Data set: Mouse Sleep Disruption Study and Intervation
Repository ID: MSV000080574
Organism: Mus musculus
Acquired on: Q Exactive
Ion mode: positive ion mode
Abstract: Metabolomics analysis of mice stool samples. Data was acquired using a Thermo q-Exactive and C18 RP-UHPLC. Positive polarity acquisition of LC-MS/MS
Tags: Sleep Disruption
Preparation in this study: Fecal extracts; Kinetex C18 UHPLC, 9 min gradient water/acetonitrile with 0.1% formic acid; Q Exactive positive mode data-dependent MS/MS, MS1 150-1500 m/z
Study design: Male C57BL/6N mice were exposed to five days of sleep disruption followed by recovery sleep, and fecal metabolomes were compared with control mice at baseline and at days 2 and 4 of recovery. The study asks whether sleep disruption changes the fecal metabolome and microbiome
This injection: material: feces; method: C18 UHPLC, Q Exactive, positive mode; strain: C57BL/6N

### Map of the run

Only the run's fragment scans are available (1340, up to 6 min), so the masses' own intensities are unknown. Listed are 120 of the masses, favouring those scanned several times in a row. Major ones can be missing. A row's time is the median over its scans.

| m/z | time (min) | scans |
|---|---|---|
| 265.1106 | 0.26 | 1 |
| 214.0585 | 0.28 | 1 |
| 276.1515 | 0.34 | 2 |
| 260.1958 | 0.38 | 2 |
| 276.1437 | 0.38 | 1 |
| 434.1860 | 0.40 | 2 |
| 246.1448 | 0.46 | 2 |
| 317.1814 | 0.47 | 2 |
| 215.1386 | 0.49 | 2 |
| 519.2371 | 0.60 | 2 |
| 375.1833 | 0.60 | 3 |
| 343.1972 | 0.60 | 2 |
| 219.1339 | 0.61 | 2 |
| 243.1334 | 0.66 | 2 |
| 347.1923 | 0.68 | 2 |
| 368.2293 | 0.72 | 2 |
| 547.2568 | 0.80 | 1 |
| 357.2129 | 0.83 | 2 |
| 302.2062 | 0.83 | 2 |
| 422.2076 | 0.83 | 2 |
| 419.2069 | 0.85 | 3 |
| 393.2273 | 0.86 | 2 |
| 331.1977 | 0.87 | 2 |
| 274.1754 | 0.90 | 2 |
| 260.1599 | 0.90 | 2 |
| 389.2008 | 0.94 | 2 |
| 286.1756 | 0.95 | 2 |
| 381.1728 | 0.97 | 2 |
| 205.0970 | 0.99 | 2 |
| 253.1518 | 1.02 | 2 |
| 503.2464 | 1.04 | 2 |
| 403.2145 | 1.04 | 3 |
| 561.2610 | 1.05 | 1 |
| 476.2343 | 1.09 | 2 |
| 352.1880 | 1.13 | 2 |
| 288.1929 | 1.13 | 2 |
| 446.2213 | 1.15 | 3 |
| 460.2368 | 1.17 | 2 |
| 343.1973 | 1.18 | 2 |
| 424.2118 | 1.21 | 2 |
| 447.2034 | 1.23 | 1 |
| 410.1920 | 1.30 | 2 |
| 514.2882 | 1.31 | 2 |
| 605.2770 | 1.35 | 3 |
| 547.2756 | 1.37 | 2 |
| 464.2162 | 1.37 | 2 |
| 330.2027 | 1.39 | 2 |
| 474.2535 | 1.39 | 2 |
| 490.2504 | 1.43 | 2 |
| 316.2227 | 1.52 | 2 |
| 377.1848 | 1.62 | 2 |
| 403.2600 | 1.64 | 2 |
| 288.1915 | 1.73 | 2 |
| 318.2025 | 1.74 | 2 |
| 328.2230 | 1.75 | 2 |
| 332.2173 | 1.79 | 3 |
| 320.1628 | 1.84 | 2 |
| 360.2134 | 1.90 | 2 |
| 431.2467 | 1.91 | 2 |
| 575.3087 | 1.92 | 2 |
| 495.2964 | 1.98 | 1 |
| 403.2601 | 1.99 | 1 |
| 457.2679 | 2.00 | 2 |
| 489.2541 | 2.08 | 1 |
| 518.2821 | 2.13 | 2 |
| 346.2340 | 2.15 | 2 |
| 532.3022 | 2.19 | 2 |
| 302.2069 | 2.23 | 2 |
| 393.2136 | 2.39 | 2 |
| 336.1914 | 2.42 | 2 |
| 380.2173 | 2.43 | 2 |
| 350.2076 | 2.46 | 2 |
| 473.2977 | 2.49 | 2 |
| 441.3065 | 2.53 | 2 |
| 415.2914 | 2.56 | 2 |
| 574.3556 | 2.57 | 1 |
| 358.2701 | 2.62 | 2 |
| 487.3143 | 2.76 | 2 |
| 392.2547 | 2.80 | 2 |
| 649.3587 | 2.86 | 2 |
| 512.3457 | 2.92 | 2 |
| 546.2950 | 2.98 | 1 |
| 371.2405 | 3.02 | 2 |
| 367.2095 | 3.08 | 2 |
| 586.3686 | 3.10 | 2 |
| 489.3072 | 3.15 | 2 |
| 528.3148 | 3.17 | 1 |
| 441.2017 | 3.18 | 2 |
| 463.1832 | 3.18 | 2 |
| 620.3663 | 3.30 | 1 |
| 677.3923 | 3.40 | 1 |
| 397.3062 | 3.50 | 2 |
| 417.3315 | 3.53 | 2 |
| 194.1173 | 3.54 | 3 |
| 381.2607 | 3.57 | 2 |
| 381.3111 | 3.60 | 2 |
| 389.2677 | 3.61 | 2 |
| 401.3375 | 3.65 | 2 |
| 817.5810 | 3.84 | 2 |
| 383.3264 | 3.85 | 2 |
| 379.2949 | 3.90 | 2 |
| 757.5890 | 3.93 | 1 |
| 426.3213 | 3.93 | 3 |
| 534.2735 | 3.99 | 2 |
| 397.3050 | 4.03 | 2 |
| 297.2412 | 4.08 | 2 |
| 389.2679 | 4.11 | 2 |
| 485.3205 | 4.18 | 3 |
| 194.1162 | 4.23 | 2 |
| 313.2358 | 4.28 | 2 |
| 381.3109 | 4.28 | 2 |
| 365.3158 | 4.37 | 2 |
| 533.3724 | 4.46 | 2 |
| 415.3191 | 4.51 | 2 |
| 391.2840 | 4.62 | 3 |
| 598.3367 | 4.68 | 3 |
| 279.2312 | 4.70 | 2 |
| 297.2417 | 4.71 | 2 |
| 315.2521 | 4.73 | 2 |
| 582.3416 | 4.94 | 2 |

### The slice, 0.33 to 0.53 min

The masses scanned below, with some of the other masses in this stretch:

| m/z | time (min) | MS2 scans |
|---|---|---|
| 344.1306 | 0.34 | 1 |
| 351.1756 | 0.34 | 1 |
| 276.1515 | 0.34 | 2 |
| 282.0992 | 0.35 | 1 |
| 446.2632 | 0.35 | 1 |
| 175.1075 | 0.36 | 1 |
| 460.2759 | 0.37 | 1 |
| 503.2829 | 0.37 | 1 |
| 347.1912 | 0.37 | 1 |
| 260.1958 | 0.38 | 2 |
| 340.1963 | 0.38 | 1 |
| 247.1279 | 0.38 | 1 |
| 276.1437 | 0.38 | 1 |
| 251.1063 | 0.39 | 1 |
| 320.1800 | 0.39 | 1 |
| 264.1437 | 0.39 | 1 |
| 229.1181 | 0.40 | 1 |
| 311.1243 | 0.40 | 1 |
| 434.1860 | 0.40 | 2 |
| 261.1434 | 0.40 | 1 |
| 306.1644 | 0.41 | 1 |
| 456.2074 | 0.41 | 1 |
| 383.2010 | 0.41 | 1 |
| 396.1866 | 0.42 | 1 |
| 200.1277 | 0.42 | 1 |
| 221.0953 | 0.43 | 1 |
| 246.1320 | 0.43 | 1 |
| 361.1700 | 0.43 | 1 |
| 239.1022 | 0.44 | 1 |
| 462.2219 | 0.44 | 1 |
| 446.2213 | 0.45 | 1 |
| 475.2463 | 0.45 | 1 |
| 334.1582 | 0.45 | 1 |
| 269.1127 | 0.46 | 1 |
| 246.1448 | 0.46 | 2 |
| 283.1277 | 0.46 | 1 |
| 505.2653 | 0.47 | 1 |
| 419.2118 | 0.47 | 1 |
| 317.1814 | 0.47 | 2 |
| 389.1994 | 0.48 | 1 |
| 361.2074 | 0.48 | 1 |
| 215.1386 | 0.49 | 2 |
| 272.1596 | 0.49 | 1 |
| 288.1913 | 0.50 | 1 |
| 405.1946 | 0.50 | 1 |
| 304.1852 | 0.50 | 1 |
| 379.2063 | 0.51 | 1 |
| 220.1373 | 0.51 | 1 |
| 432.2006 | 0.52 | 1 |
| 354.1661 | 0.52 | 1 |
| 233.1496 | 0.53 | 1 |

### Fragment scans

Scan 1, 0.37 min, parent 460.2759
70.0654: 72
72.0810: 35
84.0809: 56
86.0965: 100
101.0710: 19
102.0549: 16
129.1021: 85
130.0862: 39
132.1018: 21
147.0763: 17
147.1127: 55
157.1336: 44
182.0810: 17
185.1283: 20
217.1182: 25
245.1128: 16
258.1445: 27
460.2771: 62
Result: Small ions: 157.1336 C8H17N2O+, 147.1127 C6H15N2O2+, 86.0965 C5H12N+, 84.0809 C5H10N+, 70.0654 C4H8N+. Commonly read as 86.0965 (leucine or isoleucine immonium), 84.0809 (lysine or pipecolate immonium), 70.0654 (proline immonium), though other structures fit. Candidate ion formulas, none certain: C20H38N5O7+, score 0.45.

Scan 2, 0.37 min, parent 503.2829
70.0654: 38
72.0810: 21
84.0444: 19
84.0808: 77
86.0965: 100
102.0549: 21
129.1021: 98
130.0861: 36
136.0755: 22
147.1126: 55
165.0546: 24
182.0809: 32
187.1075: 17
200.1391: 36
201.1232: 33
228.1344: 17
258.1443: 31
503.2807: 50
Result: Small ions: 147.1126 C6H15N2O2+, 102.0549 C4H8NO2+, 86.0965 C5H12N+, 84.0808 C5H10N+, 70.0654 C4H8N+. Commonly read as 86.0965 (leucine or isoleucine immonium), 84.0808 (lysine or pipecolate immonium), 70.0654 (proline immonium), though other structures fit. Candidate ion formulas, none certain: C24H40N4NaO6+, score 0.17.

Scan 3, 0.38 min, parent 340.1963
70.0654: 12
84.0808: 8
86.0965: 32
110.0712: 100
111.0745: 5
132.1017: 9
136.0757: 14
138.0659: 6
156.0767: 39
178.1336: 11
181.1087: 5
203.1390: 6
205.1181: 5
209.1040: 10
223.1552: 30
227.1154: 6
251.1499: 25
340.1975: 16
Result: Assigned ions: 251.1499 C12H19N4O2+, 223.1552 C11H19N4O+, 156.0767 C6H10N3O2+, 110.0712 C5H8N3+, 86.0965 C5H12N+, 70.0654 C4H8N+. [M+H]+ of C15H25N5O4; a weak lead is CC(C)CC(N)C(=O)NC(Cc1cnc[nH]1)C(=O)NC(C)C(=O)O or something close to it. Estimated probability 0.51.

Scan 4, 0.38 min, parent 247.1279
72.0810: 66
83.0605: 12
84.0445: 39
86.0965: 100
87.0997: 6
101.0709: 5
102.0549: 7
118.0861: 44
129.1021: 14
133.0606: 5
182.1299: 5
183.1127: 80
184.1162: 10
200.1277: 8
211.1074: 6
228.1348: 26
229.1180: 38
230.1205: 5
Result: Precursor loses H2O to 229.1180, CH2O2 + H2O to 183.1127, C5H7NO3 to 118.0861. Peaks explained: 183.1127 C9H15N2O2+, 86.0965 C5H12N+, 72.0810 C4H10N+. Ion C10H19N2O5+, likely [M+H]+ of C10H18N2O5; structure open. Estimated probability 0.98.
Candidates for C10H18N2O5 [M+H]+, with the chance of each: Ile-Asp, CCC(C)C(N)C(=O)NC(CC(=O)O)C(=O)O: 0.13; Leu-Asp, CC(C)CC(N)C(=O)NC(CC(=O)O)C(=O)O: 0.11; Asp-Ile, CCC(C)C(NC(=O)C(N)CC(=O)O)C(=O)O: 0.07; none of these: 0.69

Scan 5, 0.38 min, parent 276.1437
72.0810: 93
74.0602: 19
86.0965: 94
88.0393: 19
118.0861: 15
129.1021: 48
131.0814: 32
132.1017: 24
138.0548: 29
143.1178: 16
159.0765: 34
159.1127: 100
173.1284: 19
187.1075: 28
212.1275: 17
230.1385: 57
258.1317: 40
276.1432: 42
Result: Precursor loses CH2O2 to 230.1385, CH2O2 + H2O to 212.1275. Ion formula probably C12H22NO6+. This scan alone may not settle the call. Estimated probability 0.78.

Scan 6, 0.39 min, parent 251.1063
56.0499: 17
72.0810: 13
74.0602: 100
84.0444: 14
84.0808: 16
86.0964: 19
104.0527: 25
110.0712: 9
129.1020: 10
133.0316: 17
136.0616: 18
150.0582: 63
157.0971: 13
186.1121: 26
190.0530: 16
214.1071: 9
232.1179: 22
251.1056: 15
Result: Peaks explained: 150.0582 C5H12NO2S+, 104.0527 C4H10NS+, 86.0964 C5H12N+, 74.0602 C3H8NO+. [M+H]+ of C9H18N2O4S. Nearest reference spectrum Thr-Met, CSCCC(NC(=O)C(N)C(C)O)C(=O)O; the fit is partial, so an isomer is as likely.

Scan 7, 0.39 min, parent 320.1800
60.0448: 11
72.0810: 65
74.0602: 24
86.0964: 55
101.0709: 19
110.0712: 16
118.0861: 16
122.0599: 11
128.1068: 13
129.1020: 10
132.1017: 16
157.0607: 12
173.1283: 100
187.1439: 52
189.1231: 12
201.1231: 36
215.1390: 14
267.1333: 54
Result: Peaks explained: 267.1333 C13H19N2O4+, 201.1231 C9H17N2O3+, 187.1439 C9H19N2O2+, 173.1283 C8H17N2O2+, 86.0964 C5H12N+, 72.0810 C4H10N+. [M+H]+ of C13H25N3O6; a weak lead is Thr-Ile-Ser, CCC(C)C(NC(=O)C(N)C(C)O)C(=O)NC(CO)C(=O)O or something close to it. Estimated probability 0.51.

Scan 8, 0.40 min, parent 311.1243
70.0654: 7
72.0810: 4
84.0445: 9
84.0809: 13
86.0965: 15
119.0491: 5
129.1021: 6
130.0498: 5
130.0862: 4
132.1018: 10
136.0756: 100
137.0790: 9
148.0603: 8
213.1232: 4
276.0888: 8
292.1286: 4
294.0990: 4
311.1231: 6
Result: Fragments: 132.1018 C6H14NO2+, 86.0965 C5H12N+, 84.0809 C5H10N+, 84.0445 C4H6NO+. [M+H]+ of C14H18N2O6; a weak lead is tyrosylglutamic acid, NC(Cc1ccc(O)cc1)C(=O)NC(CCC(=O)O)C(=O)O or something close to it. Estimated probability 0.50.
Candidates for C14H18N2O6 [M+H]+, with the chance of each: tyrosylglutamic acid, NC(Cc1ccc(O)cc1)C(=O)NC(CCC(=O)O)C(=O)O: 0.36; none of these: 0.64

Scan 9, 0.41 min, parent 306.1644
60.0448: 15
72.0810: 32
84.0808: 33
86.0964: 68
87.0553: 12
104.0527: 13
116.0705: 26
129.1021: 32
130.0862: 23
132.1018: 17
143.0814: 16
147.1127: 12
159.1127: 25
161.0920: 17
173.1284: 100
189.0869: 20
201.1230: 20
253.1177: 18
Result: Assigned product ions: 173.1284 C8H17N2O2+, 159.1127 C7H15N2O2+, 116.0705 C5H10NO2+, 86.0964 C5H12N+, 84.0808 C5H10N+, 72.0810 C4H10N+. Ion C12H24N3O6+, likely [M+H]+ of C12H23N3O6; structure open. Estimated probability 0.96.

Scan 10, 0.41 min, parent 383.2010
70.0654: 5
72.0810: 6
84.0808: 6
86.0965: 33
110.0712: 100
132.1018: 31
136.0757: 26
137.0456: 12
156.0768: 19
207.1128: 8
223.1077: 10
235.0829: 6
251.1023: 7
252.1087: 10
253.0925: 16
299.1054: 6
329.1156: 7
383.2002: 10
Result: Ion formula probably C16H27N6O5+. This scan alone may not settle the call. Estimated probability 0.63.

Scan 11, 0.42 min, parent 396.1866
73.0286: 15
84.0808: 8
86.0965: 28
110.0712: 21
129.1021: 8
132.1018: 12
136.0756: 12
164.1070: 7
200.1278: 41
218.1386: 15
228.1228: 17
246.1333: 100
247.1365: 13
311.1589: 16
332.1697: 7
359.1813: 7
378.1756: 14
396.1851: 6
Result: Precursor loses H2O to 378.1756. Fragments: 246.1333 C11H20NO5+, 228.1228 C11H18NO4+, 200.1278 C10H18NO3+, 86.0965 C5H12N+. Ion C16H30NO10+, likely [M+H]+ of C16H29NO10; structure open. Estimated probability 0.75.

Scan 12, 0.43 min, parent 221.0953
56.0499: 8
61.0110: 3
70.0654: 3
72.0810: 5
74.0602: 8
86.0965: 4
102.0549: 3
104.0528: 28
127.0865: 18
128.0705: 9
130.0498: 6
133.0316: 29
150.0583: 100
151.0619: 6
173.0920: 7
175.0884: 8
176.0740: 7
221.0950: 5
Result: Assigned product ions: 150.0583 C5H12NO2S+, 133.0316 C5H9O2S+, 128.0705 C6H10NO2+, 127.0865 C6H11N2O+, 104.0528 C4H10NS+, 56.0499 C3H6N+. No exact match. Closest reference: Glycyl-dl-methionine, CSCCC(NC(=O)CN)C(=O)O ([M+H]+ 207.0798), shifted by +14.0157 (+CH2). Formula C8H16N2O3S, [M+H]+. Most simply one more CH2 (methylated form or homolog), position undetermined. Treat the relationship as a lead only.

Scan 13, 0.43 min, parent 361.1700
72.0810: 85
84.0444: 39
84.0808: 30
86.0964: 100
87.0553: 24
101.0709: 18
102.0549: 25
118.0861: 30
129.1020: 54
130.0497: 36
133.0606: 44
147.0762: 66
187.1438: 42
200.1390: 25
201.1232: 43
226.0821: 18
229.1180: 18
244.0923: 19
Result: Assigned product ions: 86.0964 C5H12N+, 72.0810 C4H10N+. Ion C14H25N4O7+, likely [M+H]+ of C14H24N4O7; structure open. Estimated probability 0.99.
Candidates for C14H24N4O7 [M+H]+, with the chance of each: Glu-Val-Asn, CC(C)C(NC(=O)C(N)CCC(=O)O)C(=O)NC(CC(N)=O)C(=O)O: 0.09; Glu-Asn-Val, CC(C)C(NC(=O)C(CC(N)=O)NC(=O)C(N)CCC(=O)O)C(=O)O: 0.03; none of these: 0.88

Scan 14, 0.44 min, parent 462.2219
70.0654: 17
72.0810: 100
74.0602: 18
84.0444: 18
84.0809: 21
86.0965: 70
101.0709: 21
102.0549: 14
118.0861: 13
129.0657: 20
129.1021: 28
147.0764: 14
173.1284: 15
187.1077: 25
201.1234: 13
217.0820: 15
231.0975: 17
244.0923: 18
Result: Peaks explained: 86.0965 C5H12N+, 72.0810 C4H10N+. Ion formula probably C18H32N5O9+. Estimated probability 0.72.

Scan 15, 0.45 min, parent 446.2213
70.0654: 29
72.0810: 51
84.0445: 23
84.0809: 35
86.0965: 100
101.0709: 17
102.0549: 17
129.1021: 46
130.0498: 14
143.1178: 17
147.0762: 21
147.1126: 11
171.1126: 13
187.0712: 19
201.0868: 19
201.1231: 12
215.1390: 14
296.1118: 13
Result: Ion formula probably C18H32N5O8+. This scan alone may not settle the call. Estimated probability 0.72.

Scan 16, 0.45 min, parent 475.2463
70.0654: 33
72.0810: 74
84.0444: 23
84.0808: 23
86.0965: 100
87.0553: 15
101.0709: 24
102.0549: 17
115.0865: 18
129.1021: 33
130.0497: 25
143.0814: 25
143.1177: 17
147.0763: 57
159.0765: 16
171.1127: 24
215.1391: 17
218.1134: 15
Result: Small ions: 147.0763 C5H11N2O3+, 143.0814 C6H11N2O2+, 86.0965 C5H12N+, 72.0810 C4H10N+, 70.0654 C4H8N+. Commonly read as 86.0965 (leucine or isoleucine immonium), 70.0654 (proline immonium), though other structures fit. Candidate ion formulas, none certain: C22H39N2O7S+, score 0.35.

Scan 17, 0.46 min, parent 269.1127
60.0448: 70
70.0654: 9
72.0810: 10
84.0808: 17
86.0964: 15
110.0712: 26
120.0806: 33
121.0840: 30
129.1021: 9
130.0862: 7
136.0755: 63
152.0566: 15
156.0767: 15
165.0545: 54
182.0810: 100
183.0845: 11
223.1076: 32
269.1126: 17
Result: Neutral losses: C3H5NO2 (a serine residue) to 182.0810. Level 3: C12H16N2O5 | [M+H]+ | Ser-Tyr or isomer | NC(CO)C(=O)NC(Cc1ccc(O)cc1)C(=O)O

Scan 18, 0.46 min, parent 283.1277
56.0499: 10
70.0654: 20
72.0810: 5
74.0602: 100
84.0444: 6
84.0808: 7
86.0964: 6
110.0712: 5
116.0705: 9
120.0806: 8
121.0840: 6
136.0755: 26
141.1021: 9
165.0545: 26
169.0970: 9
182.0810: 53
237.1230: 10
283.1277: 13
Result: Peaks explained: 182.0810 C9H12NO3+, 74.0602 C3H8NO+. [M+H]+ of C13H18N2O5; probably Thr-Tyr, CC(O)C(N)C(=O)NC(Cc1ccc(O)cc1)C(=O)O or a near isomer. Estimated probability 0.75.

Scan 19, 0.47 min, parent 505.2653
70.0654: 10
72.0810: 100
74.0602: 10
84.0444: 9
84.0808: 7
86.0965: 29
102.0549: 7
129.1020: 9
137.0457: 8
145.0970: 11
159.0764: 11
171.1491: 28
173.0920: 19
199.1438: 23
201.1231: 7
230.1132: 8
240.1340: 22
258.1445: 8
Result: Assigned product ions: 171.1491 C9H19N2O+, 86.0965 C5H12N+, 72.0810 C4H10N+. Ion formula probably C25H37N4O7+. Estimated probability 0.53.

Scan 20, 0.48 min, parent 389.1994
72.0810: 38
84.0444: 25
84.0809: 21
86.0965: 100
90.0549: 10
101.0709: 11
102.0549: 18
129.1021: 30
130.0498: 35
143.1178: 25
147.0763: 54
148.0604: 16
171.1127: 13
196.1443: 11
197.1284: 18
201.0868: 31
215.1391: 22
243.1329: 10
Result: Small ions: 147.0763 C5H11N2O3+, 130.0498 C5H8NO3+, 86.0965 C5H12N+, 84.0444 C4H6NO+, 72.0810 C4H10N+. Commonly read as 86.0965 (leucine or isoleucine immonium), 84.0444 (glutamate or glutamine fragment), though other structures fit.

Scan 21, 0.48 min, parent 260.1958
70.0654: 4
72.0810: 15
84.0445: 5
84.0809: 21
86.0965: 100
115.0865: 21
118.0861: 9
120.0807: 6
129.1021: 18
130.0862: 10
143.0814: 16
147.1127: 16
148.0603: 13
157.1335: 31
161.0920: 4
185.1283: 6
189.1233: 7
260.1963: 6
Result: Fragments: 147.1127 C6H15N2O2+, 86.0965 C5H12N+, 84.0809 C5H10N+. Formula C12H25N3O3, ion [M+H]+. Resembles Lysyl-Isoleucine (CCC(C)C(NC(=O)C(N)CCCCN)C(=O)O) but not peak for peak; possibly an isomer. The spectrum does not separate it from isoleucyl-lysine (CCC(C)C(N)C(=O)NC(CCCCN)C(=O)O).

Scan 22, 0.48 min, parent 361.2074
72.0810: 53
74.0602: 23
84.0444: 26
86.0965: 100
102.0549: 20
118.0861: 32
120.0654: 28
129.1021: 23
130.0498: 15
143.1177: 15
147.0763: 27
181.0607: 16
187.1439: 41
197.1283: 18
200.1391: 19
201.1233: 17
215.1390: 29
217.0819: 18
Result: Assigned product ions: 187.1439 C9H19N2O2+, 118.0861 C5H12NO2+, 86.0965 C5H12N+, 72.0810 C4H10N+. [M+H]+ of C15H28N4O6; a weak lead is Leu-Gln-Thr, CC(C)CC(N)C(=O)NC(CCC(N)=O)C(=O)NC(C(=O)O)C(C)O or something close to it. Estimated probability 0.52.
Candidates for C15H28N4O6 [M+H]+, with the chance of each: Leu-Gln-Thr, CC(C)CC(N)C(=O)NC(CCC(N)=O)C(=O)NC(C(=O)O)C(C)O: 0.33; Leu-Thr-Gln, CC(C)CC(N)C(=O)NC(C(=O)NC(CCC(N)=O)C(=O)O)C(C)O: 0.05; Ile-Gln-Thr, CCC(C)C(N)C(=O)NC(CCC(N)=O)C(=O)NC(C(=O)O)C(C)O: 0.05; none of these: 0.57

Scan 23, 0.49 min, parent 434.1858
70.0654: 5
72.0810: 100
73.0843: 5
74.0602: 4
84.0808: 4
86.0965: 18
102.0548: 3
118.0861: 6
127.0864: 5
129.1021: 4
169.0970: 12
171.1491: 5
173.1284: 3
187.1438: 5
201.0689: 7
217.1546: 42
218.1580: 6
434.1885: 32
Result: Small ions: 118.0861 C5H12NO2+, 86.0965 C5H12N+, 72.0810 C4H10N+, 70.0654 C4H8N+. Commonly read as 86.0965 (leucine or isoleucine immonium), though other structures fit.

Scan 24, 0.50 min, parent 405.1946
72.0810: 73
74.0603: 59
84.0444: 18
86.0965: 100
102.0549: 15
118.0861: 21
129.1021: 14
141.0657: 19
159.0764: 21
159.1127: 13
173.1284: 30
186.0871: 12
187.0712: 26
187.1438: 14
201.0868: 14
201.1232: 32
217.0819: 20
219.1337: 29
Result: Assigned ions: 86.0965 C5H12N+, 72.0810 C4H10N+. Ion C16H29N4O8+, likely [M+H]+ of C16H28N4O8; structure open. Estimated probability 0.89.

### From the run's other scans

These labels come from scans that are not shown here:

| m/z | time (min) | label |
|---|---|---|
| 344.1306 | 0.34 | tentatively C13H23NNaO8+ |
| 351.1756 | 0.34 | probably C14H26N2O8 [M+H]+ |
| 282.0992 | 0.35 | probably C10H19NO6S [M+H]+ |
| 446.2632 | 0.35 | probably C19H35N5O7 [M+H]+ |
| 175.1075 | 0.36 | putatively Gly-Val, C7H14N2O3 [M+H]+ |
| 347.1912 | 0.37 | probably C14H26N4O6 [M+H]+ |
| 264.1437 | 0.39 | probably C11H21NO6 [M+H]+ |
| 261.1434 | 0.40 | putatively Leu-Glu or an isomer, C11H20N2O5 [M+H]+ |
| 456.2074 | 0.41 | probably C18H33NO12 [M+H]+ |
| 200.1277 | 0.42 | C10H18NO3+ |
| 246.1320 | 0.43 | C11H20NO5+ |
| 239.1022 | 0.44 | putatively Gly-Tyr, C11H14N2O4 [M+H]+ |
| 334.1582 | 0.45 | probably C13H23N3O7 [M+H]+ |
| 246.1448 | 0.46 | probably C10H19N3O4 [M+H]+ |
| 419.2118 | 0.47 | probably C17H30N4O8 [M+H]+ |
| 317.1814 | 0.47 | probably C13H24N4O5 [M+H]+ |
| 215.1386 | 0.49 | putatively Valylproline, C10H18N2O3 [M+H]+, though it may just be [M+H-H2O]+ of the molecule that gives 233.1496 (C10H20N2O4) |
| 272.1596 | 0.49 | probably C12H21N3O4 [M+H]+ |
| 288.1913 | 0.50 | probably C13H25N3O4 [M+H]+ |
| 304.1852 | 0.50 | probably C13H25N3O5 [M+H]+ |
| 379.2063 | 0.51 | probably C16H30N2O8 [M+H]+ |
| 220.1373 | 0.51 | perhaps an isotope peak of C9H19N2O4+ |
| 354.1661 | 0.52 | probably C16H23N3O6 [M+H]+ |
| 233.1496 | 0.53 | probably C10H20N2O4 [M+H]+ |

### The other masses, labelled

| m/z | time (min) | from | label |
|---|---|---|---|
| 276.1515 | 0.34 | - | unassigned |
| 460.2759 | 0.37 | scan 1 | unassigned |
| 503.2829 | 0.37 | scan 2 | unassigned |
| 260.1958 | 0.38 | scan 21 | tentatively Lysyl-Isoleucine or an isomer, C12H25N3O3 [M+H]+ |
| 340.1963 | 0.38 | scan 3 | tentatively CC(C)CC(N)C(=O)NC(Cc1cnc[nH]1)C(=O)NC(C)C(=O)O or an isomer, C15H25N5O4 [M+H]+ |
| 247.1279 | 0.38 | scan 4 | probably C10H18N2O5 [M+H]+ |
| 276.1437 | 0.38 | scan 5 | tentatively C12H22NO6+ |
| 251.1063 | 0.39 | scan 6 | tentatively Thr-Met or an isomer, C9H18N2O4S [M+H]+ |
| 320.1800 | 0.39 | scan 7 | tentatively Thr-Ile-Ser or an isomer, C13H25N3O6 [M+H]+ |
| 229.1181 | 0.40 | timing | probably [M+H-H2O]+ of the molecule that gives 247.1279 (C10H18N2O5) |
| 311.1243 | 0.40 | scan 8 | tentatively tyrosylglutamic acid or an isomer, C14H18N2O6 [M+H]+ |
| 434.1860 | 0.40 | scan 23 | unassigned |
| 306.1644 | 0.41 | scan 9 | probably C12H23N3O6 [M+H]+ |
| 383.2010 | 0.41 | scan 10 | tentatively C16H27N6O5+ |
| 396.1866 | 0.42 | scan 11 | probably C16H29NO10 [M+H]+ |
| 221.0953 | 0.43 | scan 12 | probably C8H16N2O3S [M+H]+ |
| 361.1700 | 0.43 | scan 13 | probably C14H24N4O7 [M+H]+ |
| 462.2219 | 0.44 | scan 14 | tentatively C18H32N5O9+ |
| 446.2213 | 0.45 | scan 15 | tentatively C18H32N5O8+ |
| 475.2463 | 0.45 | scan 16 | unassigned |
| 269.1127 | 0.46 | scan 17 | tentatively Ser-Tyr or an isomer, C12H16N2O5 [M+H]+ |
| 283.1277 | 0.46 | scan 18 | likely Thr-Tyr or an isomer, C13H18N2O5 [M+H]+ |
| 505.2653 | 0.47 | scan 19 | tentatively C25H37N4O7+ |
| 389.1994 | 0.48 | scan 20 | unassigned |
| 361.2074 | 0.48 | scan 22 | tentatively Leu-Gln-Thr or an isomer, C15H28N4O6 [M+H]+ |
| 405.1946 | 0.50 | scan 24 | probably C16H28N4O8 [M+H]+ |
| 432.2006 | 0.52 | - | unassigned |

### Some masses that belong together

- At 0.38 min, 2 masses probably come from one molecule, C10H18N2O5: 247.1279 [M+H]+ and 229.1181 [M+H-H2O]+.